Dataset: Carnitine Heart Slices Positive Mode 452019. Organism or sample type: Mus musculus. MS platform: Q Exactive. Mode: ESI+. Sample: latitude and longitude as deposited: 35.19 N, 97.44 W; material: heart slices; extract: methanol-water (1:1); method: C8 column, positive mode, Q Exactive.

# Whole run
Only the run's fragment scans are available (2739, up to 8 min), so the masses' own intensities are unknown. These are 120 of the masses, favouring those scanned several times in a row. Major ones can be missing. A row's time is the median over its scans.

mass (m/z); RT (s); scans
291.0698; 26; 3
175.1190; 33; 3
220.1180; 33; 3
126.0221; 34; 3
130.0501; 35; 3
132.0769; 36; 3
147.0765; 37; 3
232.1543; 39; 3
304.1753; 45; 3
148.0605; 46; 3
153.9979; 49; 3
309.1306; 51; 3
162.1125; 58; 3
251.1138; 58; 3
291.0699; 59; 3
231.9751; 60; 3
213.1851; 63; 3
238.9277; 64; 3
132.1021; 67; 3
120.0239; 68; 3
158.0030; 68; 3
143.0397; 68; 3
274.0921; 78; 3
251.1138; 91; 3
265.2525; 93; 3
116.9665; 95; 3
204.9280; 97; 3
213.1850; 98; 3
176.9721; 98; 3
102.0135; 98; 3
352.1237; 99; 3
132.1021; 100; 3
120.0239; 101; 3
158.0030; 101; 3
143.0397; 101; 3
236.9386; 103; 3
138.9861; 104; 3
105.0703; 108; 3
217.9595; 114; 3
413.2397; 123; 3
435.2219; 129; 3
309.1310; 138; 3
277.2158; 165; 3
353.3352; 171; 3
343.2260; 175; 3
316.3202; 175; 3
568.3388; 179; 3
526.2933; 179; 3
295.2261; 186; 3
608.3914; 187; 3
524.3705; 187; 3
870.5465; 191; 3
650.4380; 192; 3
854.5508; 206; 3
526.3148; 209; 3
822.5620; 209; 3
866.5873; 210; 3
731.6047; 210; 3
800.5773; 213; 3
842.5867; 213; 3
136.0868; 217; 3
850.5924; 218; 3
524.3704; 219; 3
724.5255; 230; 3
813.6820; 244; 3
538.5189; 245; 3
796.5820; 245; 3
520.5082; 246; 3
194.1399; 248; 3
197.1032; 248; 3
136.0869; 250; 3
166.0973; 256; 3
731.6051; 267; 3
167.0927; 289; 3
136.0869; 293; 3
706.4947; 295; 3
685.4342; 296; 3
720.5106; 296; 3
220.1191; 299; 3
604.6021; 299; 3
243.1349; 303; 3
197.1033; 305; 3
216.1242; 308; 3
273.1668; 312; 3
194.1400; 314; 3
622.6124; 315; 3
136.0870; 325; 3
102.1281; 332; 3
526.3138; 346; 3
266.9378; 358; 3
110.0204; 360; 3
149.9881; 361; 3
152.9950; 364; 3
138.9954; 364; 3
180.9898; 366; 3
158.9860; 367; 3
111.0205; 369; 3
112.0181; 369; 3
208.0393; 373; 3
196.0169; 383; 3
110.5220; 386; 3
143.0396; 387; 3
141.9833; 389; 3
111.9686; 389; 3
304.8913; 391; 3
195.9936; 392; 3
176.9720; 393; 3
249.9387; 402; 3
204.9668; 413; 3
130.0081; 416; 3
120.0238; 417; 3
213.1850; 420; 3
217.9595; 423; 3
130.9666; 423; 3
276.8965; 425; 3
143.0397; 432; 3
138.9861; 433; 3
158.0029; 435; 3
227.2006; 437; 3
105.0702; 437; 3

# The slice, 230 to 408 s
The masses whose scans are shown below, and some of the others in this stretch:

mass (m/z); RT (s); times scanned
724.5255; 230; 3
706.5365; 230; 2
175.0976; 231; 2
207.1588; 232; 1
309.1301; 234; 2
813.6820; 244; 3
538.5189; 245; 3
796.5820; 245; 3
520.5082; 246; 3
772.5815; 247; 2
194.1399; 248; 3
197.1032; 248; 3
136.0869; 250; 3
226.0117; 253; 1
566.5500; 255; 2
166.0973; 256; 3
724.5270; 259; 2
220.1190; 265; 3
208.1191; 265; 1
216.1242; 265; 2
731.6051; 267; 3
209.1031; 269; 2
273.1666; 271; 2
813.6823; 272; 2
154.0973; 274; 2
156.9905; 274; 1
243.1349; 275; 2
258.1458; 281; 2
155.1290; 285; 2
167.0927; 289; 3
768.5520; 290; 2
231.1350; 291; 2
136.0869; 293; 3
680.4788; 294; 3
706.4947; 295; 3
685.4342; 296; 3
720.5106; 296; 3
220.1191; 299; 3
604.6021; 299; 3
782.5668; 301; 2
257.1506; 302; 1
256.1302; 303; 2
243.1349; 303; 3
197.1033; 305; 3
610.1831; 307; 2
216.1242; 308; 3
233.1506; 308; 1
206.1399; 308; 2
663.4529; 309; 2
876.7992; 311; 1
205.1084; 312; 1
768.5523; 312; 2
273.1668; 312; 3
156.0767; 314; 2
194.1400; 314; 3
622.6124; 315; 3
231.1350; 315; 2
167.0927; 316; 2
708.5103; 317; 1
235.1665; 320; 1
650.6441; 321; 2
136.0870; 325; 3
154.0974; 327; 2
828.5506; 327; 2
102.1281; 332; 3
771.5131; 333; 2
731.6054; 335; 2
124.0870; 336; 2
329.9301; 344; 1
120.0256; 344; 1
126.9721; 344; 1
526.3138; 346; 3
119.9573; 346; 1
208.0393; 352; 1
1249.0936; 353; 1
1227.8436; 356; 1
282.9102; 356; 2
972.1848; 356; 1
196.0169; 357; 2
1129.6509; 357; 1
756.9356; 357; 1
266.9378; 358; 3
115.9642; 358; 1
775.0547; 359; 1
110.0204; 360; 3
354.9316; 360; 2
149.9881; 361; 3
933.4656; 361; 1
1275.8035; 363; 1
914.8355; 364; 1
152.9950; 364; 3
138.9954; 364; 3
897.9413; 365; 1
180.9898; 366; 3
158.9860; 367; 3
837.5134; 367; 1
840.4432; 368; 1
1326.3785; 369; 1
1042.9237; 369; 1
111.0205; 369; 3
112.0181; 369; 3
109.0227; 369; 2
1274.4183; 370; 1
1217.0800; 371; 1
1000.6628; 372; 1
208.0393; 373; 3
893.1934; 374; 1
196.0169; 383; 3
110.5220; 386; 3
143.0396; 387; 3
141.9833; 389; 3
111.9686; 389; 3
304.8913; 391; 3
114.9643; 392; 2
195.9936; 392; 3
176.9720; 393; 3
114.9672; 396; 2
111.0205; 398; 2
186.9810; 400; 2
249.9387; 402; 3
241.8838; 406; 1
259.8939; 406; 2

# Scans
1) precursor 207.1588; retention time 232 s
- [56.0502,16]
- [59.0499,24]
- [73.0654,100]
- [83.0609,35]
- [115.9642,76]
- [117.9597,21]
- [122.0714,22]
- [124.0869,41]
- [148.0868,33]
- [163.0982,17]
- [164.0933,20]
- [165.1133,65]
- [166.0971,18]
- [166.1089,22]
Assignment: Best ion formula, uncertain: C10H23O4+.

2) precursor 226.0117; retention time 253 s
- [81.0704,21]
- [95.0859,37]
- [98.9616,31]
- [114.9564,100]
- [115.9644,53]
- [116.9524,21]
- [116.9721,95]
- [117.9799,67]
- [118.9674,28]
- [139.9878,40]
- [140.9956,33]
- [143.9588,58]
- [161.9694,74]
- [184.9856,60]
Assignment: Reads as inorganic or metal-containing ion. This scan alone may not settle the call.

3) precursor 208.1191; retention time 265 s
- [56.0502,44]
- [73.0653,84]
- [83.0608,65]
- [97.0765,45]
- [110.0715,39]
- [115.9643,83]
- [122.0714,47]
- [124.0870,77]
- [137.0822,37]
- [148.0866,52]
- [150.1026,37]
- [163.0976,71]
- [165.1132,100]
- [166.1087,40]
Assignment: Best ion formula, uncertain: C9H14N5O+. Another ion of the same compound would help confirm this.
Peak assignments:
  166.1087 = C7H12N5+ (loss of C2H2O)
  165.1132 = C8H13N4+ (loss of HNCO)
  163.0976 = C8H11N4+ (loss of CH3NO)
  150.1026 = C8H12N3+ (loss of CH2N2O)
  148.0866 = C8H10N3+ (loss of CH4N2O)
  137.0822 = C6H9N4+ (loss of C3H5NO)
  124.0870 = C6H10N3+ (loss of C3H4N2O)
  122.0714 = C6H8N3+ (loss of C3H6N2O)
  110.0715 = C5H8N3+ (loss of C4H6N2O)
  97.0765 = C5H9N2+
  83.0608 = C4H7N2+
  73.0653 = C4H9O+
  56.0502 = C3H6N+

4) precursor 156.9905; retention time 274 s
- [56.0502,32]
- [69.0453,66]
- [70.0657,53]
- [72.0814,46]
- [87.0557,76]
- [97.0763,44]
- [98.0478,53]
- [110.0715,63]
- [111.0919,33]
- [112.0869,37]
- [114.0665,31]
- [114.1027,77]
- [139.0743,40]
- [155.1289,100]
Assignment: Not annotated.

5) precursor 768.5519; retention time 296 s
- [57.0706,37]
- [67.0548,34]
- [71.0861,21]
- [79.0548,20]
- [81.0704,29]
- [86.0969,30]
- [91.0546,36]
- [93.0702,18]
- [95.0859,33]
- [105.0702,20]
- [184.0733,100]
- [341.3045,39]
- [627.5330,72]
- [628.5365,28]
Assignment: Composition C43H79NO8P+; not identified further. Likely class: Glycerophospholipids.
Peak assignments:
  627.5330 = C41H71O4+
  341.3045 = C21H41O3+
  184.0733 = C5H15NO4P+
  105.0702 = C8H9+
  95.0859 = C7H11+
  93.0702 = C7H9+
  91.0546 = C7H7+
  86.0969 = C5H12N+
  81.0704 = C6H9+
  79.0548 = C6H7+
  71.0861 = C5H11+
  67.0548 = C5H7+
  57.0706 = C4H9+

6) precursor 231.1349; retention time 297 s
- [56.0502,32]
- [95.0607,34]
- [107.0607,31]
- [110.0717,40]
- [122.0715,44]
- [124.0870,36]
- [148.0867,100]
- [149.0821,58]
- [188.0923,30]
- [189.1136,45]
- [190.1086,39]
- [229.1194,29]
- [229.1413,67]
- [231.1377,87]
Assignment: Composition C11H15N6+; not identified further. Another ion of the same compound would help confirm this.
Peak assignments:
  231.1377 = precursor
  190.1086 = C9H12N5+ (loss of C2H3N)
  189.1136 = C10H13N4+ (loss of CH2N2)
  149.0821 = C7H9N4+ (loss of C4H6N2)
  148.0867 = C8H10N3+ (loss of C3H5N3)
  124.0870 = C6H10N3+
  122.0715 = C6H8N3+
  110.0717 = C5H8N3+
  107.0607 = C6H7N2+
  95.0607 = C5H7N2+
  56.0502 = C3H6N+

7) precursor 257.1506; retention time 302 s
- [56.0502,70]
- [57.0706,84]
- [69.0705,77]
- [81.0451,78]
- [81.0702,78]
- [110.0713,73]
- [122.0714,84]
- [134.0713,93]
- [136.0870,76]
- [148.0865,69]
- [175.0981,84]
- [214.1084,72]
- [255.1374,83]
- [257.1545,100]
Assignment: Best ion formula, uncertain: C13H17N6+. Another ion of the same compound would help confirm this.
Peak assignments:
  257.1545 = precursor
  214.1084 = C11H12N5+ (loss of C2H5N)
  175.0981 = C9H11N4+ (loss of C4H6N2)
  148.0865 = C8H10N3+
  136.0870 = C7H10N3+
  134.0713 = C7H8N3+
  122.0714 = C6H8N3+
  110.0713 = C5H8N3+
  81.0702 = C6H9+
  81.0451 = C4H5N2+
  69.0705 = C5H9+
  57.0706 = C4H9+
  56.0502 = C3H6N+

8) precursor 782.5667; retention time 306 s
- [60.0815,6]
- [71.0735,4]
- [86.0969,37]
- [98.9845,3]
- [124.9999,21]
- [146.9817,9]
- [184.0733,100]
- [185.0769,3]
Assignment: Composition C42H82NNaO8P+; not identified further. Likely class: Glycerophospholipids.
Peak assignments:
  146.9817 = C2H5NaO4P+
  86.0969 = C5H12N+
  60.0815 = C3H10N+

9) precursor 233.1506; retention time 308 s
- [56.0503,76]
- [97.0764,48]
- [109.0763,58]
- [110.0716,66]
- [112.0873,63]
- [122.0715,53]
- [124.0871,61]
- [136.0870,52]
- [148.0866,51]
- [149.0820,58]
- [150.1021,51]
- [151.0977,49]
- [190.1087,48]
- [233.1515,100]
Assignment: Composition C11H17N6+; not identified further. Another ion of the same compound would help confirm this.
Peak assignments:
  233.1515 = precursor
  190.1087 = C9H12N5+ (loss of C2H5N)
  151.0977 = C7H11N4+ (loss of C4H6N2)
  150.1021 = C8H12N3+ (loss of C3H5N3)
  149.0820 = C7H9N4+ (loss of C4H8N2)
  148.0866 = C8H10N3+ (loss of C3H7N3)
  136.0870 = C7H10N3+ (loss of C4H7N3)
  124.0871 = C6H10N3+
  122.0715 = C6H8N3+
  112.0873 = C5H10N3+
  110.0716 = C5H8N3+
  109.0763 = C6H9N2+
  97.0764 = C5H9N2+
  56.0503 = C3H6N+

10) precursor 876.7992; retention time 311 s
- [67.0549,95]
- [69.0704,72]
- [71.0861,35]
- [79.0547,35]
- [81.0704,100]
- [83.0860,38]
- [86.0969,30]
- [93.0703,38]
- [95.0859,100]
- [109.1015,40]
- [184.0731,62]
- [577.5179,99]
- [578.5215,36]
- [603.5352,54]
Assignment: Formula only (level 4): ion C55H106NO6+; adduct uncertain.
Peak assignments:
  603.5352 = C39H71O4+
  577.5179 = C37H69O4+
  109.1015 = C8H13+
  95.0859 = C7H11+
  93.0703 = C7H9+
  86.0969 = C5H12N+
  83.0860 = C6H11+
  81.0704 = C6H9+
  79.0547 = C6H7+
  71.0861 = C5H11+
  69.0704 = C5H9+
  67.0549 = C5H7+

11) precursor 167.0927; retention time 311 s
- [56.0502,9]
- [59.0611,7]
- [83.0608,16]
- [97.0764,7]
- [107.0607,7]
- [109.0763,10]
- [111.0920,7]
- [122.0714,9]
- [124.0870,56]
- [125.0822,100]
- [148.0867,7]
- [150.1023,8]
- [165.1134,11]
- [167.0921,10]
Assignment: Likely formula C7H10N4O ([M+H]+, ion C7H11N4O+). Likely class: Organonitrogen compounds.
Peak assignments:
  167.0921 = precursor
  125.0822 = C5H9N4+ (loss of C2H2O)
  124.0870 = C6H10N3+ (loss of HNCO)
  122.0714 = C6H8N3+ (loss of CH3NO)
  111.0920 = C6H11N2+ (loss of CN2O)
  109.0763 = C6H9N2+ (loss of CH2N2O)
  107.0607 = C6H7N2+ (loss of CH4N2O)
  97.0764 = C5H9N2+ (loss of C2H2N2O)
  83.0608 = C4H7N2+ (loss of C3H4N2O)
  59.0611 = C2H7N2+
  56.0502 = C3H6N+
Structure candidates for C7H10N4O [M+H]+, most likely first:
  0.06 CC(=O)Nc1nc(C)nc(C)n1 (in silico)
  0.05 CC(=O)Nc1nnc(C)c(C)n1 (in silico)
  0.04 N-[6-(methylamino)pyrimidin-4-yl]acetamide, CNc1cc(NC(C)=O)ncn1
  0.85 something else

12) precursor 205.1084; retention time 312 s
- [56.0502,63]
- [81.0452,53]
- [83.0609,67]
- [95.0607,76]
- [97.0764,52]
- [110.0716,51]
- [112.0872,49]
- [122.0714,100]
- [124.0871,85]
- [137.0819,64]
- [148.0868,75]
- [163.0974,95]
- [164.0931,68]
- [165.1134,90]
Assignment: The ion is best explained as C10H13N4O+.
Peak assignments:
  163.0974 = C8H11N4+ (loss of C2H2O)
  148.0868 = C8H10N3+ (loss of C2H3NO)
  137.0819 = C6H9N4+ (loss of C4H4O)
  124.0871 = C6H10N3+ (loss of C4H3NO)
  122.0714 = C6H8N3+ (loss of C4H5NO)
  112.0872 = C5H10N3+ (loss of C5H3NO)
  110.0716 = C5H8N3+ (loss of C5H5NO)
  97.0764 = C5H9N2+
  95.0607 = C5H7N2+
  83.0609 = C4H7N2+
  81.0452 = C4H5N2+
  56.0502 = C3H6N+

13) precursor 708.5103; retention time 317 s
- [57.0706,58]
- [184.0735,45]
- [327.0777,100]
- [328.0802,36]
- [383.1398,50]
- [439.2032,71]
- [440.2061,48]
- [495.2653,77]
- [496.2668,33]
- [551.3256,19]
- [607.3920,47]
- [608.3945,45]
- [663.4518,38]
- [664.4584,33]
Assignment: Tentative formulas, best first: C37H76NO7P2+, score 0.08. Fragments with one fitting formula: 57.0706 C4H9+.

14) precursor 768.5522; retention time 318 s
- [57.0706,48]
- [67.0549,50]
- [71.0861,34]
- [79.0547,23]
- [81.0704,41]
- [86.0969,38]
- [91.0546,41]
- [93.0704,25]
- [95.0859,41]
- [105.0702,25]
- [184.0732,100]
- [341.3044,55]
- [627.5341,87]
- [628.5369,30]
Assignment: Composition C43H79NO8P+; not identified further. Likely class: Glycerophospholipids.
Peak assignments:
  627.5341 = C41H71O4+
  341.3044 = C21H41O3+
  184.0732 = C5H15NO4P+
  105.0702 = C8H9+
  95.0859 = C7H11+
  93.0704 = C7H9+
  91.0546 = C7H7+
  86.0969 = C5H12N+
  81.0704 = C6H9+
  79.0547 = C6H7+
  71.0861 = C5H11+
  67.0549 = C5H7+
  57.0706 = C4H9+

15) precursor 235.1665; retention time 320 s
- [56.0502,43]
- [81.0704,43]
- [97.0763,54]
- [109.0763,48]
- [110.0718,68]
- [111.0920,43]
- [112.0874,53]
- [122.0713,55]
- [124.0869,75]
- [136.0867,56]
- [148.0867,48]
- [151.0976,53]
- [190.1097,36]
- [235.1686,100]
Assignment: Best ion formula, uncertain: C11H19N6+. Another ion of the same compound would help confirm this.
Peak assignments:
  235.1686 = precursor
  190.1097 = C9H12N5+ (loss of C2H7N)
  151.0976 = C7H11N4+ (loss of C4H8N2)
  148.0867 = C8H10N3+ (loss of C3H9N3)
  136.0867 = C7H10N3+ (loss of C4H9N3)
  124.0869 = C6H10N3+
  122.0713 = C6H8N3+
  112.0874 = C5H10N3+
  111.0920 = C6H11N2+
  110.0718 = C5H8N3+
  109.0763 = C6H9N2+
  97.0763 = C5H9N2+
  81.0704 = C6H9+
  56.0502 = C3H6N+

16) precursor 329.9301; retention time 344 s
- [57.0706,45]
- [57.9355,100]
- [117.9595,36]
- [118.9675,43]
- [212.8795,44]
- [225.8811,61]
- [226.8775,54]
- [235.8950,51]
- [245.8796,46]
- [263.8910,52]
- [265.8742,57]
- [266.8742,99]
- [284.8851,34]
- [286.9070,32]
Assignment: Reads as inorganic or metal-containing ion.

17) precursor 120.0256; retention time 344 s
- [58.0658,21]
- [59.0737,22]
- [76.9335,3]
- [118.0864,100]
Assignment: Unassigned.

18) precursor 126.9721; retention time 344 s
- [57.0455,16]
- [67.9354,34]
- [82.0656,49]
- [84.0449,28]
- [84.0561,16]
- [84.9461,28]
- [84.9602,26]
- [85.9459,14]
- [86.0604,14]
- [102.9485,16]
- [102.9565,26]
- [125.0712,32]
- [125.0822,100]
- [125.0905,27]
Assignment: Not annotated.

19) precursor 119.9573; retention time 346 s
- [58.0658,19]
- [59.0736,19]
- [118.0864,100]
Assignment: Unassigned.

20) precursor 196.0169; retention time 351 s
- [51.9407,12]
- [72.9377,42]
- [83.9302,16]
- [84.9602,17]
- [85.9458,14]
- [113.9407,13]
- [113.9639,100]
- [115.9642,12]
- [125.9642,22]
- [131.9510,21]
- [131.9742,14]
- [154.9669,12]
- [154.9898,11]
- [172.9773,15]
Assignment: Reads as inorganic or metal-containing ion.

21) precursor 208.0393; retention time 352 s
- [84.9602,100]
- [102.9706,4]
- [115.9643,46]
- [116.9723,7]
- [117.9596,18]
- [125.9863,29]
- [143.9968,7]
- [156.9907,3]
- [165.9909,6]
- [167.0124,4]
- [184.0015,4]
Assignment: Reads as inorganic or metal-containing ion. This scan alone may not settle the call.

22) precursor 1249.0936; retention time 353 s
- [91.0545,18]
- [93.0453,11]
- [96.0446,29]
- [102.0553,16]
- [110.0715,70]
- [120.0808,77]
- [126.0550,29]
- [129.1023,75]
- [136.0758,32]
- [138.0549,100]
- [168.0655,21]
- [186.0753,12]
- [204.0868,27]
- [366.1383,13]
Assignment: Fragments with one fitting formula: 120.0808 C8H10N+, 110.0715 C5H8N3+, 102.0553 C4H8NO2+, 96.0446 C5H6NO+, 93.0453 C5H5N2+, 91.0545 C7H7+. Often a marker: 120.0808 (phenylalanine immonium), 110.0715 (histidine immonium), 91.0545 (benzyl or tropylium); isomers are possible.

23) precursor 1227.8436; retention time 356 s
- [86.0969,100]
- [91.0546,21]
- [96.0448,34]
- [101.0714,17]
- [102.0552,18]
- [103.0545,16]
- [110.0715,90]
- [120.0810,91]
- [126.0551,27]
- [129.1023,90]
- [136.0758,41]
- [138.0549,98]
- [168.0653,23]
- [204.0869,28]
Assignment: Fragments with one fitting formula: 120.0810 C8H10N+, 110.0715 C5H8N3+, 103.0545 C8H7+, 102.0552 C4H8NO2+, 101.0714 C4H9N2O+, 96.0448 C5H6NO+, 91.0546 C7H7+, 86.0969 C5H12N+. Often a marker: 120.0810 (phenylalanine immonium), 110.0715 (histidine immonium), 91.0546 (benzyl or tropylium); isomers are possible.

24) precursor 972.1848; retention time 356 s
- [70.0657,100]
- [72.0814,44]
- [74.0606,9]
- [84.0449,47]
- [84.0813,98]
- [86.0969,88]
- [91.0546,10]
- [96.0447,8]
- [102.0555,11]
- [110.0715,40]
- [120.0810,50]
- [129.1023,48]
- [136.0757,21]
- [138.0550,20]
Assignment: Fragments with one fitting formula: 120.0810 C8H10N+, 110.0715 C5H8N3+, 102.0555 C4H8NO2+, 96.0447 C5H6NO+, 91.0546 C7H7+, 86.0969 C5H12N+, 84.0813 C5H10N+, 84.0449 C4H6NO+, 74.0606 C3H8NO+, 72.0814 C4H10N+, 70.0657 C4H8N+. Often a marker: 120.0810 (phenylalanine immonium), 110.0715 (histidine immonium), 84.0813 (lysine or pipecolate immonium); isomers are possible.

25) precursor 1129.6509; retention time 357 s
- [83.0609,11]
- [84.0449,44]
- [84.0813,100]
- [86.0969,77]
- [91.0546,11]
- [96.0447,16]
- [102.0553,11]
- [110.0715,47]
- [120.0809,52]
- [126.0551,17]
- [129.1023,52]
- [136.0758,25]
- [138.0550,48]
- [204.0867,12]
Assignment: Fragments with one fitting formula: 120.0809 C8H10N+, 110.0715 C5H8N3+, 102.0553 C4H8NO2+, 96.0447 C5H6NO+, 91.0546 C7H7+, 86.0969 C5H12N+, 84.0813 C5H10N+, 84.0449 C4H6NO+, 83.0609 C4H7N2+. Often a marker: 120.0809 (phenylalanine immonium), 110.0715 (histidine immonium), 84.0813 (lysine or pipecolate immonium); isomers are possible.

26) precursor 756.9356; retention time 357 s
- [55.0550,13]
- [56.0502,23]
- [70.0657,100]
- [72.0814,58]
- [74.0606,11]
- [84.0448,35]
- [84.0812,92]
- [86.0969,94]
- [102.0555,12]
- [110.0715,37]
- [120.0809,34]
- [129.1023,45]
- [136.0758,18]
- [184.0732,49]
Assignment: Fragments with one fitting formula: 120.0809 C8H10N+, 110.0715 C5H8N3+, 102.0555 C4H8NO2+, 86.0969 C5H12N+, 84.0812 C5H10N+, 84.0448 C4H6NO+, 74.0606 C3H8NO+, 72.0814 C4H10N+, 70.0657 C4H8N+, 56.0502 C3H6N+, 55.0550 C4H7+. Often a marker: 120.0809 (phenylalanine immonium), 110.0715 (histidine immonium), 84.0812 (lysine or pipecolate immonium); isomers are possible.

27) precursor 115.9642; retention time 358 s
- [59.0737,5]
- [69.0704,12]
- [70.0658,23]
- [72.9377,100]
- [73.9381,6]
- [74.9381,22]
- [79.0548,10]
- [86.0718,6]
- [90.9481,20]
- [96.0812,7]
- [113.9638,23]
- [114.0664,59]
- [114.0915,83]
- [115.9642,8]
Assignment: Unassigned.

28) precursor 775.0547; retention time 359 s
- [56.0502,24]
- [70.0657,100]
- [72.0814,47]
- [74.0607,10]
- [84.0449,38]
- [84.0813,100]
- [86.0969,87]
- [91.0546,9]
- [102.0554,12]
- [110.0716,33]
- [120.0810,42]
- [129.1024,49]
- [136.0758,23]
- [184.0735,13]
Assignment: Fragments with one fitting formula: 120.0810 C8H10N+, 102.0554 C4H8NO2+, 91.0546 C7H7+, 86.0969 C5H12N+, 84.0813 C5H10N+, 84.0449 C4H6NO+, 74.0607 C3H8NO+, 72.0814 C4H10N+, 70.0657 C4H8N+, 56.0502 C3H6N+. Often a marker: 120.0810 (phenylalanine immonium), 84.0813 (lysine or pipecolate immonium), 84.0449 (glutamate or glutamine fragment); isomers are possible.

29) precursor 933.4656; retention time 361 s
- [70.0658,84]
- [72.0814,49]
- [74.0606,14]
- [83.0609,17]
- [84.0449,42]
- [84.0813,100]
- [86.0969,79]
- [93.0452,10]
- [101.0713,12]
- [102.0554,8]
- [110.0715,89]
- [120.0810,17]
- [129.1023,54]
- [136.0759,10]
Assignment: Fragments with one fitting formula: 120.0810 C8H10N+, 110.0715 C5H8N3+, 102.0554 C4H8NO2+, 101.0713 C4H9N2O+, 93.0452 C5H5N2+, 86.0969 C5H12N+, 84.0813 C5H10N+, 84.0449 C4H6NO+, 83.0609 C4H7N2+, 74.0606 C3H8NO+, 72.0814 C4H10N+, 70.0658 C4H8N+. Often a marker: 120.0810 (phenylalanine immonium), 110.0715 (histidine immonium), 86.0969 (leucine or isoleucine immonium); isomers are possible.

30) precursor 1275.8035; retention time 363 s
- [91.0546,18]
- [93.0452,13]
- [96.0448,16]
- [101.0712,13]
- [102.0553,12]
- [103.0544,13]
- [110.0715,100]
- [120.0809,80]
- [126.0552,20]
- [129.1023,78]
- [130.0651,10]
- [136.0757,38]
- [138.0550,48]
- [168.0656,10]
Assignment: Fragments with one fitting formula: 130.0651 C9H8N+, 120.0809 C8H10N+, 110.0715 C5H8N3+, 103.0544 C8H7+, 102.0553 C4H8NO2+, 101.0712 C4H9N2O+, 96.0448 C5H6NO+, 93.0452 C5H5N2+, 91.0546 C7H7+. Often a marker: 120.0809 (phenylalanine immonium), 110.0715 (histidine immonium), 91.0546 (benzyl or tropylium); isomers are possible.

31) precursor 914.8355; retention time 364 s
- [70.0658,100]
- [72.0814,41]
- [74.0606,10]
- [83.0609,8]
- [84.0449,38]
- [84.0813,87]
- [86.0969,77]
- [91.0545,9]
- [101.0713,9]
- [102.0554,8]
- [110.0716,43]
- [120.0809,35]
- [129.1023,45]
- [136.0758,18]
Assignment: Fragments with one fitting formula: 120.0809 C8H10N+, 110.0716 C5H8N3+, 102.0554 C4H8NO2+, 101.0713 C4H9N2O+, 91.0545 C7H7+, 86.0969 C5H12N+, 84.0813 C5H10N+, 84.0449 C4H6NO+, 83.0609 C4H7N2+, 74.0606 C3H8NO+, 72.0814 C4H10N+, 70.0658 C4H8N+. Often a marker: 120.0809 (phenylalanine immonium), 110.0716 (histidine immonium), 86.0969 (leucine or isoleucine immonium); isomers are possible.

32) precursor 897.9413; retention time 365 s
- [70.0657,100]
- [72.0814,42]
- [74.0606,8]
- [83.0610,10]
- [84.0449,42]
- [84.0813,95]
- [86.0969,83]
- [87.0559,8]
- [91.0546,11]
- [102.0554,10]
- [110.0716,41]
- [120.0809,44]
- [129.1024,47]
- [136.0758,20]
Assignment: Fragments with one fitting formula: 120.0809 C8H10N+, 110.0716 C5H8N3+, 102.0554 C4H8NO2+, 91.0546 C7H7+, 87.0559 C3H7N2O+, 86.0969 C5H12N+, 84.0813 C5H10N+, 84.0449 C4H6NO+, 83.0610 C4H7N2+, 74.0606 C3H8NO+, 72.0814 C4H10N+, 70.0657 C4H8N+. Often a marker: 120.0809 (phenylalanine immonium), 110.0716 (histidine immonium), 86.0969 (leucine or isoleucine immonium); isomers are possible.

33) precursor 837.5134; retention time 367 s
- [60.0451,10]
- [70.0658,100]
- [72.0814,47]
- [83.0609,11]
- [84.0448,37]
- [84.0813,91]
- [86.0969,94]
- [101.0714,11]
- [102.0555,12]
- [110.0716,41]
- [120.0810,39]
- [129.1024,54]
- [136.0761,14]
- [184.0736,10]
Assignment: Fragments with one fitting formula: 136.0761 C8H10NO+, 120.0810 C8H10N+, 102.0555 C4H8NO2+, 101.0714 C4H9N2O+, 86.0969 C5H12N+, 84.0813 C5H10N+, 84.0448 C4H6NO+, 83.0609 C4H7N2+, 72.0814 C4H10N+, 70.0658 C4H8N+, 60.0451 C2H6NO+. Often a marker: 120.0810 (phenylalanine immonium), 84.0813 (lysine or pipecolate immonium), 84.0448 (glutamate or glutamine fragment); isomers are possible.

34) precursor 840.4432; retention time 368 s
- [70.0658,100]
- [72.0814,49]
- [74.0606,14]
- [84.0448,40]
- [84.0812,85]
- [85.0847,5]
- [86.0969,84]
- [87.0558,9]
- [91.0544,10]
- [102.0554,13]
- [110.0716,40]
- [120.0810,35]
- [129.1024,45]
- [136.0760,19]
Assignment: Fragments with one fitting formula: 120.0810 C8H10N+, 110.0716 C5H8N3+, 102.0554 C4H8NO2+, 91.0544 C7H7+, 87.0558 C3H7N2O+, 86.0969 C5H12N+, 84.0812 C5H10N+, 84.0448 C4H6NO+, 74.0606 C3H8NO+, 72.0814 C4H10N+, 70.0658 C4H8N+. Often a marker: 120.0810 (phenylalanine immonium), 110.0716 (histidine immonium), 84.0812 (lysine or pipecolate immonium); isomers are possible.

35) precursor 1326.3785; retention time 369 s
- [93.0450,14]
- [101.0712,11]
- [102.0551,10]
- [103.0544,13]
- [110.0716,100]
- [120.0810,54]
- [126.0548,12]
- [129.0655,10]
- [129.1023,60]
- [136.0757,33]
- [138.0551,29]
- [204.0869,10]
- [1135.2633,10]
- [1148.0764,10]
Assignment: Fragments with one fitting formula: 129.0655 C5H9N2O2+, 120.0810 C8H10N+, 110.0716 C5H8N3+, 103.0544 C8H7+, 102.0551 C4H8NO2+, 101.0712 C4H9N2O+, 93.0450 C5H5N2+. Often a marker: 120.0810 (phenylalanine immonium), 110.0716 (histidine immonium); isomers are possible.

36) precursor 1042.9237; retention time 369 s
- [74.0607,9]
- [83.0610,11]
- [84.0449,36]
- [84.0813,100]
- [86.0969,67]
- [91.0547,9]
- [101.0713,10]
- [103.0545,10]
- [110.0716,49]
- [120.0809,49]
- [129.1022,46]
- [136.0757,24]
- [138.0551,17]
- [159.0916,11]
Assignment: Fragments with one fitting formula: 159.0916 C10H11N2+, 120.0809 C8H10N+, 110.0716 C5H8N3+, 103.0545 C8H7+, 101.0713 C4H9N2O+, 91.0547 C7H7+, 86.0969 C5H12N+, 84.0813 C5H10N+, 84.0449 C4H6NO+, 83.0610 C4H7N2+, 74.0607 C3H8NO+. Often a marker: 120.0809 (phenylalanine immonium), 110.0716 (histidine immonium), 86.0969 (leucine or isoleucine immonium); isomers are possible.

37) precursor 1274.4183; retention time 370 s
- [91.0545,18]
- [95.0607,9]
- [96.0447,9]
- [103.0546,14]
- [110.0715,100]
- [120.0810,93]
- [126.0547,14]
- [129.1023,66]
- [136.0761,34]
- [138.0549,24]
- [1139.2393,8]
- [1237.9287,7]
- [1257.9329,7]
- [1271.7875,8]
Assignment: Fragments with one fitting formula: 136.0761 C8H10NO+, 120.0810 C8H10N+, 110.0715 C5H8N3+, 103.0546 C8H7+, 96.0447 C5H6NO+, 95.0607 C5H7N2+, 91.0545 C7H7+. Often a marker: 136.0761 (tyrosine immonium), 120.0810 (phenylalanine immonium), 110.0715 (histidine immonium); isomers are possible.

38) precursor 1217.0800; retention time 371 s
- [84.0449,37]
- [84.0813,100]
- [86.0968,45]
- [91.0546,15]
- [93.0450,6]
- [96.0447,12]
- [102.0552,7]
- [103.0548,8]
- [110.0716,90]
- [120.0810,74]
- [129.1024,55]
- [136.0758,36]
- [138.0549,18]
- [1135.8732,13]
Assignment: Fragments with one fitting formula: 120.0810 C8H10N+, 110.0716 C5H8N3+, 103.0548 C8H7+, 102.0552 C4H8NO2+, 96.0447 C5H6NO+, 93.0450 C5H5N2+, 91.0546 C7H7+, 86.0968 C5H12N+, 84.0813 C5H10N+, 84.0449 C4H6NO+. Often a marker: 120.0810 (phenylalanine immonium), 110.0716 (histidine immonium), 91.0546 (benzyl or tropylium); isomers are possible.

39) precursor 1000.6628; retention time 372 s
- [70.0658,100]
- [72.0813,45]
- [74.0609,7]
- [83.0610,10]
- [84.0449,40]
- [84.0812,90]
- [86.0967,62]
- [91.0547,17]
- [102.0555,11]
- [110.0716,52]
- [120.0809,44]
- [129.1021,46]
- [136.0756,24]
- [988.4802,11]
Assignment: Fragments with one fitting formula: 120.0809 C8H10N+, 110.0716 C5H8N3+, 102.0555 C4H8NO2+, 91.0547 C7H7+, 86.0967 C5H12N+, 84.0812 C5H10N+, 84.0449 C4H6NO+, 83.0610 C4H7N2+, 74.0609 C3H8NO+, 72.0813 C4H10N+, 70.0658 C4H8N+. Often a marker: 120.0809 (phenylalanine immonium), 110.0716 (histidine immonium), 91.0547 (benzyl or tropylium); isomers are possible.

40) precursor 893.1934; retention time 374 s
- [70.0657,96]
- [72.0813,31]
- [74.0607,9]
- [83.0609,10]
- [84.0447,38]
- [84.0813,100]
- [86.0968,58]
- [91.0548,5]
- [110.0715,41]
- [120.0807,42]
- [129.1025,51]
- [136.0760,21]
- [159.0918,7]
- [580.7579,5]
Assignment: Fragments with one fitting formula: 159.0918 C10H11N2+, 120.0807 C8H10N+, 110.0715 C5H8N3+, 91.0548 C7H7+, 86.0968 C5H12N+, 84.0813 C5H10N+, 84.0447 C4H6NO+, 83.0609 C4H7N2+, 74.0607 C3H8NO+, 72.0813 C4H10N+, 70.0657 C4H8N+. Often a marker: 120.0807 (phenylalanine immonium), 110.0715 (histidine immonium), 86.0968 (leucine or isoleucine immonium); isomers are possible.

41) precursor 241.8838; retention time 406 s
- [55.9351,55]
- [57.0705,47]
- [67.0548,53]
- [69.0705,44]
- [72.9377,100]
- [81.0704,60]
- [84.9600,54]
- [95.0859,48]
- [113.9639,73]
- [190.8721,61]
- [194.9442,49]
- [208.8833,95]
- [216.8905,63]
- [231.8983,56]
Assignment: Reads as inorganic or metal-containing ion.

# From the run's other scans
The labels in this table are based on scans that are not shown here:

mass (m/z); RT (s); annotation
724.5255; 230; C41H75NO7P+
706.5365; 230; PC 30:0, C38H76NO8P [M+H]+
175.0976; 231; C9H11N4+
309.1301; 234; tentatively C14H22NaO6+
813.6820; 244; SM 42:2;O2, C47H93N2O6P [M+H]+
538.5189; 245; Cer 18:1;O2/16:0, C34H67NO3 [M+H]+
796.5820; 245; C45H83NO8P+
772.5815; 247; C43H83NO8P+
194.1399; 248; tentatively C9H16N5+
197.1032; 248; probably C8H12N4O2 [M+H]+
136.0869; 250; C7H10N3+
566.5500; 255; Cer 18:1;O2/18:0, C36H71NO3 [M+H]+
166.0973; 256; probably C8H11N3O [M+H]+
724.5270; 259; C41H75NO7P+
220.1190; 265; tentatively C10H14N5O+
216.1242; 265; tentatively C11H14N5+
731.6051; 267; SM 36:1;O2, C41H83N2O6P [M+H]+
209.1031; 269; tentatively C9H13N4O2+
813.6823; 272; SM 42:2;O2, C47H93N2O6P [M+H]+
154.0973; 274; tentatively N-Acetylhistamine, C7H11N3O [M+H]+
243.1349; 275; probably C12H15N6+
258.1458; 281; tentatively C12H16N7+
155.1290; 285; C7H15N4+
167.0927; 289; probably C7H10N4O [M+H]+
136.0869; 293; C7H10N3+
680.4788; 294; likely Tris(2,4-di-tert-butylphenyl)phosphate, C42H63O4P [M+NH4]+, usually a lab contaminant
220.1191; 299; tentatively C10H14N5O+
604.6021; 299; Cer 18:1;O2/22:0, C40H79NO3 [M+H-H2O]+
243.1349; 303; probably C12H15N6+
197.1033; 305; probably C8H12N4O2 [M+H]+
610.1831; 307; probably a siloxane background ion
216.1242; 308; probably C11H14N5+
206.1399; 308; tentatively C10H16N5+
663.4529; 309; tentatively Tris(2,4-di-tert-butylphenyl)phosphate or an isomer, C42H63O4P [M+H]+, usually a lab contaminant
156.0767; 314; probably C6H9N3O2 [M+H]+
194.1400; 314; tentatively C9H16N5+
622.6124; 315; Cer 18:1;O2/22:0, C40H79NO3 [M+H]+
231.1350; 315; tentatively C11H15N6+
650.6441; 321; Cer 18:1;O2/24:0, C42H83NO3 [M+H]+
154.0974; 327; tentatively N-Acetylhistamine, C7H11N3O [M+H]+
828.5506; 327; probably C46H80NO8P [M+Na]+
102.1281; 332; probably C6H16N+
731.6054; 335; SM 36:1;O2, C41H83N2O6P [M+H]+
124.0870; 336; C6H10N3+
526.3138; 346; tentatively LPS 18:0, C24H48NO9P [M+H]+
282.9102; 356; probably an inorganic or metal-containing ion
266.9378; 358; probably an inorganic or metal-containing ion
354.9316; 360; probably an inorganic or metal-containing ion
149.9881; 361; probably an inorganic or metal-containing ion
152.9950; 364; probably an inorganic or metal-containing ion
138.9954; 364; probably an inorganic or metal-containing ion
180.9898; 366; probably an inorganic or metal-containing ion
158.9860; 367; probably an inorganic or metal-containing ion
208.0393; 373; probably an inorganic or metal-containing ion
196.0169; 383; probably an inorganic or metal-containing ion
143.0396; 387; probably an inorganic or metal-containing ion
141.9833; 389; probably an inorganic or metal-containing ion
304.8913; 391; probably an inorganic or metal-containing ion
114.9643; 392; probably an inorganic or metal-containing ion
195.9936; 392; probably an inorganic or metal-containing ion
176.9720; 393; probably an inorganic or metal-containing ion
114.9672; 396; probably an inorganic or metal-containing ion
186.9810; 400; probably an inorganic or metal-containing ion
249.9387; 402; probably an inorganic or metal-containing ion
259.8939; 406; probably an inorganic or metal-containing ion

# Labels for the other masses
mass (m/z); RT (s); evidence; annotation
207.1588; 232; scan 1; tentatively C10H23O4+
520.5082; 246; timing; probably [M+H-H2O]+ of the molecule that gives 538.5189 (Cer 18:1;O2/16:0)
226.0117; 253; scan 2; probably an inorganic or metal-containing ion
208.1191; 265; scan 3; tentatively C9H14N5O+
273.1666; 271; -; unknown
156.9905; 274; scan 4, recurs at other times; unknown (perhaps background, or a peak's tail)
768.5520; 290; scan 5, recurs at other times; C43H79NO8P+ (perhaps background, or a peak's tail)
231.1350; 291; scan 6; probably C11H15N6+
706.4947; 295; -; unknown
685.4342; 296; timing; probably [M+Na]+ of the molecule that gives 680.4788 (likely Tris(2,4-di-tert-butylphenyl)phosphate), usually a lab contaminant
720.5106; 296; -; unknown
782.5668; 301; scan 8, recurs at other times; C42H82NNaO8P+ (perhaps background, or a peak's tail)
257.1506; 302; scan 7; tentatively C13H17N6+
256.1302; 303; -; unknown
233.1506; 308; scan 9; probably C11H17N6+
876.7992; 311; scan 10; C55H106NO6+
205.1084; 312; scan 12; C10H13N4O+
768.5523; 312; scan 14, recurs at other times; C43H79NO8P+ (perhaps background, or a peak's tail)
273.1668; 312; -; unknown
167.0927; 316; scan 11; probably C7H10N4O [M+H]+
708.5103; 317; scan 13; unknown
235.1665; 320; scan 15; tentatively C11H19N6+
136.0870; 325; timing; probably [M+H-H2O]+ of the molecule that gives 154.0974 (tentatively N-Acetylhistamine)
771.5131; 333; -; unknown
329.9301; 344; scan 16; probably an inorganic or metal-containing ion
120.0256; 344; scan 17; unknown
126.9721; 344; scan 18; unknown
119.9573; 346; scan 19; unknown
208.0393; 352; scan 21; probably an inorganic or metal-containing ion
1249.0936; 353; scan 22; unknown
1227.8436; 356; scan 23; unknown
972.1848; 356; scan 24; unknown
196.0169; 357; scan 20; probably an inorganic or metal-containing ion
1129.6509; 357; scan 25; unknown
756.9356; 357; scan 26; unknown
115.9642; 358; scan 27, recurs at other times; unknown (perhaps background, or a peak's tail)
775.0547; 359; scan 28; unknown
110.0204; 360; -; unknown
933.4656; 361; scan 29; unknown
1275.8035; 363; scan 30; unknown
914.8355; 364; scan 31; unknown
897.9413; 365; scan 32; unknown
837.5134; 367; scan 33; unknown
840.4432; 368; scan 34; unknown
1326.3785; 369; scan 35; unknown
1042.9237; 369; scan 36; unknown
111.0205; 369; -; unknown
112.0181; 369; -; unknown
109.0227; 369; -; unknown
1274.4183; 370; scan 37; unknown
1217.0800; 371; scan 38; unknown
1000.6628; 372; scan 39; unknown
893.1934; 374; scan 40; unknown
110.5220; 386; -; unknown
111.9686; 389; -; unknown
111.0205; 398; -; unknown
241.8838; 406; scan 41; probably an inorganic or metal-containing ion

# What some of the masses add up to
- At 245 s, 2 masses probably come from one molecule, Cer 18:1;O2/16:0 (C34H67NO3): 538.5189 [M+H]+ and 520.5082 [M+H-H2O]+.
- At 294 s, 2 masses probably come from one molecule, likely Tris(2,4-di-tert-butylphenyl)phosphate (C42H63O4P), usually a lab contaminant: 680.4788 [M+NH4]+ and 685.4342 [M+Na]+.
- At 327 s, 2 masses probably come from one molecule, tentatively N-Acetylhistamine (C7H11N3O): 154.0974 [M+H]+ and 136.0870 [M+H-H2O]+.